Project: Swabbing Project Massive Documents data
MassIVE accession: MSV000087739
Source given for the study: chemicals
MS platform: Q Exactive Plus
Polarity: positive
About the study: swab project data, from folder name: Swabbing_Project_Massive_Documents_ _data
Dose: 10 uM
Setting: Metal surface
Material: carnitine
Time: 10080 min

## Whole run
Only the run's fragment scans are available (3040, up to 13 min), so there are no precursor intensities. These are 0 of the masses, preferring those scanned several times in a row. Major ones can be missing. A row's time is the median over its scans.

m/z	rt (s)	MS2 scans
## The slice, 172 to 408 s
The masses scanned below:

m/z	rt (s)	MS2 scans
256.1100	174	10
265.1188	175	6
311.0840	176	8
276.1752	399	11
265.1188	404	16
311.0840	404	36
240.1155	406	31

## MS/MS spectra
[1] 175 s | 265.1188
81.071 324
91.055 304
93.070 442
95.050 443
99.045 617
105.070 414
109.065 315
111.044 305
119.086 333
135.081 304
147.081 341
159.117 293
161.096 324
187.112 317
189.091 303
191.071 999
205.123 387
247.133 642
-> Likely Phenylacetylglutamine, NC(=O)CCC(NC(=O)Cc1ccccc1)C(=O)O (C13H16N2O4, [M+H]+). This scan alone may not settle the call. (p = 0.75).
Structure candidates for C13H16N2O4 [M+H]+, most likely first: 0.75 Phenylacetylglutamine, NC(=O)CCC(NC(=O)Cc1ccccc1)C(=O)O; 0.25 something else
Peak assignments: 191.071: C11H11O3+ (C2H6N2O lost); 189.091: C12H13O2+ (CH4N2O2 lost); 161.096: C11H13O+ (C2H4N2O3 lost); 159.117: C12H15+ (CH2N2O4 lost); 147.081: C10H11O+ (C3H6N2O3 lost); 119.086: C9H11+ (C4H6N2O4 lost); 111.044: C6H7O2+ (C7H10N2O2 lost); 109.065: C7H9O+ (C6H8N2O3 lost); 105.070: C8H9+ (C5H8N2O4 lost); 99.045: C5H7O2+ (C8H10N2O2 lost); 95.050: C6H7O+ (C7H10N2O3 lost); 93.070: C7H9+ (piece *Cc1ccccc1); 91.055: C7H7+ benzyl/tropylium; 81.071: C6H9+ (C7H8N2O4 lost)

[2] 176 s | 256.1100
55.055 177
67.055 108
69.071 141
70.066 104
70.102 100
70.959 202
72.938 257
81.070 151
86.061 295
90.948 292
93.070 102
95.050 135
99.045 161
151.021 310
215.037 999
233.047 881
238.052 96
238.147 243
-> Reads as iron adduct ion (FeC10H25O2Na+). (p = 0.64)

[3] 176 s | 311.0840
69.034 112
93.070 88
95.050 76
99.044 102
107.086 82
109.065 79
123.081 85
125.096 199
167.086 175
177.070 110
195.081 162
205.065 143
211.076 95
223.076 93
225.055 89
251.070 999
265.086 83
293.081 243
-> Candidate ion formulas, none certain: C18H16O3P+, score 0.39. Small ions: 107.086 C8H11+, 95.050 C6H7O+, 93.070 C7H9+, 69.034 C4H5O+.

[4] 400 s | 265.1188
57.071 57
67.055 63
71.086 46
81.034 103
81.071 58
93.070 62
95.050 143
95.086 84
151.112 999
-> Composition C13H17N2O4+; not identified further. This scan alone may not settle the call. (p = 0.93).
Peak assignments: 151.112: C10H15O+ (C3H2N2O3 lost); 95.086: C7H11+ (C6H6N2O4 lost); 95.050: C6H7O+ (C7H10N2O3 lost); 93.070: C7H9+ (C6H8N2O4 lost); 81.071: C6H9+ (C7H8N2O4 lost); 81.034: C5H5O+ (C8H12N2O3 lost); 71.086: C5H11+ (C8H6N2O4 lost); 67.055: C5H7+ (C8H10N2O4 lost); 57.071: C4H9+

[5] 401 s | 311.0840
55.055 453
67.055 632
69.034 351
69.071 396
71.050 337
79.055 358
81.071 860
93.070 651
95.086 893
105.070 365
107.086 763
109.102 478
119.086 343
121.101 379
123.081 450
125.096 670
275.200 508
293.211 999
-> Small ions: 119.086 C9H11+, 109.102 C8H13+, 107.086 C8H11+, 105.070 C8H9+, 95.086 C7H11+, 93.070 C7H9+, 81.071 C6H9+, 79.055 C6H7+, 71.050 C4H7O+, 69.071 C5H9+, 69.034 C4H5O+, 67.055 C5H7+, 55.055 C4H7+.

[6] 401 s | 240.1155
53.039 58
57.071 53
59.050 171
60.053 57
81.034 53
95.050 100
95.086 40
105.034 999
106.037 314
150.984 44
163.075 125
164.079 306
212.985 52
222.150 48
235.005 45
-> Likely formula C13H18ClNO ([M+H]+, ion C13H19ClNO+). This scan alone may not settle the call. (p = 0.79).
Peak assignments: 105.034: C7H5O+ (C6H14ClN lost); 95.086: C7H11+ (C6H8ClNO lost); 95.050: C6H7O+ (C7H12ClN lost); 81.034: C5H5O+ (C8H14ClN lost); 59.050: C3H7O+ (C10H12ClN lost); 57.071: C4H9+ (C9H10ClNO lost); 53.039: C4H5+ (C9H14ClNO lost)

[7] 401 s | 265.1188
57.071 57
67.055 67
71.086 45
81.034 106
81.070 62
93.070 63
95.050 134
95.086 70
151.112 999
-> Composition C13H17N2O4+; not identified further. This scan alone may not settle the call. (p = 0.93).
Peak assignments: 151.112: C10H15O+ (C3H2N2O3 lost); 95.086: C7H11+ (C6H6N2O4 lost); 95.050: C6H7O+ (C7H10N2O3 lost); 93.070: C7H9+ (C6H8N2O4 lost); 81.070: C6H9+ (C7H8N2O4 lost); 81.034: C5H5O+ (C8H12N2O3 lost); 71.086: C5H11+ (C8H6N2O4 lost); 67.055: C5H7+ (C8H10N2O4 lost); 57.071: C4H9+

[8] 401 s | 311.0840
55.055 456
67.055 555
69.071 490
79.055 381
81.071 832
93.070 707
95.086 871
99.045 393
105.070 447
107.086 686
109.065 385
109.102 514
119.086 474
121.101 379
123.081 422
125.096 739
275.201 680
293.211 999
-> Small ions: 119.086 C9H11+, 109.102 C8H13+, 107.086 C8H11+, 105.070 C8H9+, 99.045 C5H7O2+, 95.086 C7H11+, 93.070 C7H9+, 81.071 C6H9+, 79.055 C6H7+, 69.071 C5H9+, 67.055 C5H7+, 55.055 C4H7+.

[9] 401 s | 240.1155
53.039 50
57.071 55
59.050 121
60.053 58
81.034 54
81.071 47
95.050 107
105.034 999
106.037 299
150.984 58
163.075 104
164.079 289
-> Likely formula C13H18ClNO ([M+H]+, ion C13H19ClNO+). This scan alone may not settle the call. (p = 0.79).
Peak assignments: 105.034: C7H5O+ (C6H14ClN lost); 95.050: C6H7O+ (C7H12ClN lost); 81.071: C6H9+ (C7H10ClNO lost); 81.034: C5H5O+ (C8H14ClN lost); 59.050: C3H7O+ (C10H12ClN lost); 57.071: C4H9+ (C9H10ClNO lost); 53.039: C4H5+ (C9H14ClNO lost)

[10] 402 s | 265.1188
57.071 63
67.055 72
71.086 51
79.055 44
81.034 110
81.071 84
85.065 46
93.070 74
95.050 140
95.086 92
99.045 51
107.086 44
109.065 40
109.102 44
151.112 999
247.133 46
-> Composition C13H17N2O4+; not identified further. This scan alone may not settle the call. (p = 0.93).
Peak assignments: 151.112: C10H15O+ (C3H2N2O3 lost); 109.102: C8H13+ (C5H4N2O4 lost); 109.065: C7H9O+ (C6H8N2O3 lost); 107.086: C8H11+ (C5H6N2O4 lost); 99.045: C5H7O2+ (C8H10N2O2 lost); 95.086: C7H11+ (C6H6N2O4 lost); 95.050: C6H7O+ (C7H10N2O3 lost); 93.070: C7H9+ (C6H8N2O4 lost); 85.065: C5H9O+ (C8H8N2O3 lost); 81.071: C6H9+ (C7H8N2O4 lost); 81.034: C5H5O+ (C8H12N2O3 lost); 79.055: C6H7+ (C7H10N2O4 lost); 71.086: C5H11+ (C8H6N2O4 lost); 67.055: C5H7+ (C8H10N2O4 lost); 57.071: C4H9+

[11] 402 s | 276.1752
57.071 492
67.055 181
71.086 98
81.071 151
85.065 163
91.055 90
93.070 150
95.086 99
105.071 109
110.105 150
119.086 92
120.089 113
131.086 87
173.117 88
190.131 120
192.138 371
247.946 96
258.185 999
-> Ion formula probably C20H22N+. This scan alone may not settle the call.

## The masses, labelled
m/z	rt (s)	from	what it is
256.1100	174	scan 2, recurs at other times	probably an iron adduct ion (perhaps background, or a peak's tail)
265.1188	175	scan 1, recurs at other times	likely Phenylacetylglutamine, C13H16N2O4 [M+H]+ (perhaps background, or a peak's tail)
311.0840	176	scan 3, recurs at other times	unknown (perhaps background, or a peak's tail)
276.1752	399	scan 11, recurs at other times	tentatively C20H22N+ (perhaps background, or a peak's tail)
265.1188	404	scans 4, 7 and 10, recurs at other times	probably C13H17N2O4+ (perhaps background, or a peak's tail)
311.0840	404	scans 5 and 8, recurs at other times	unknown (perhaps background, or a peak's tail)
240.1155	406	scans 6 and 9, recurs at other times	probably C13H18ClNO [M+H]+ (perhaps background, or a peak's tail)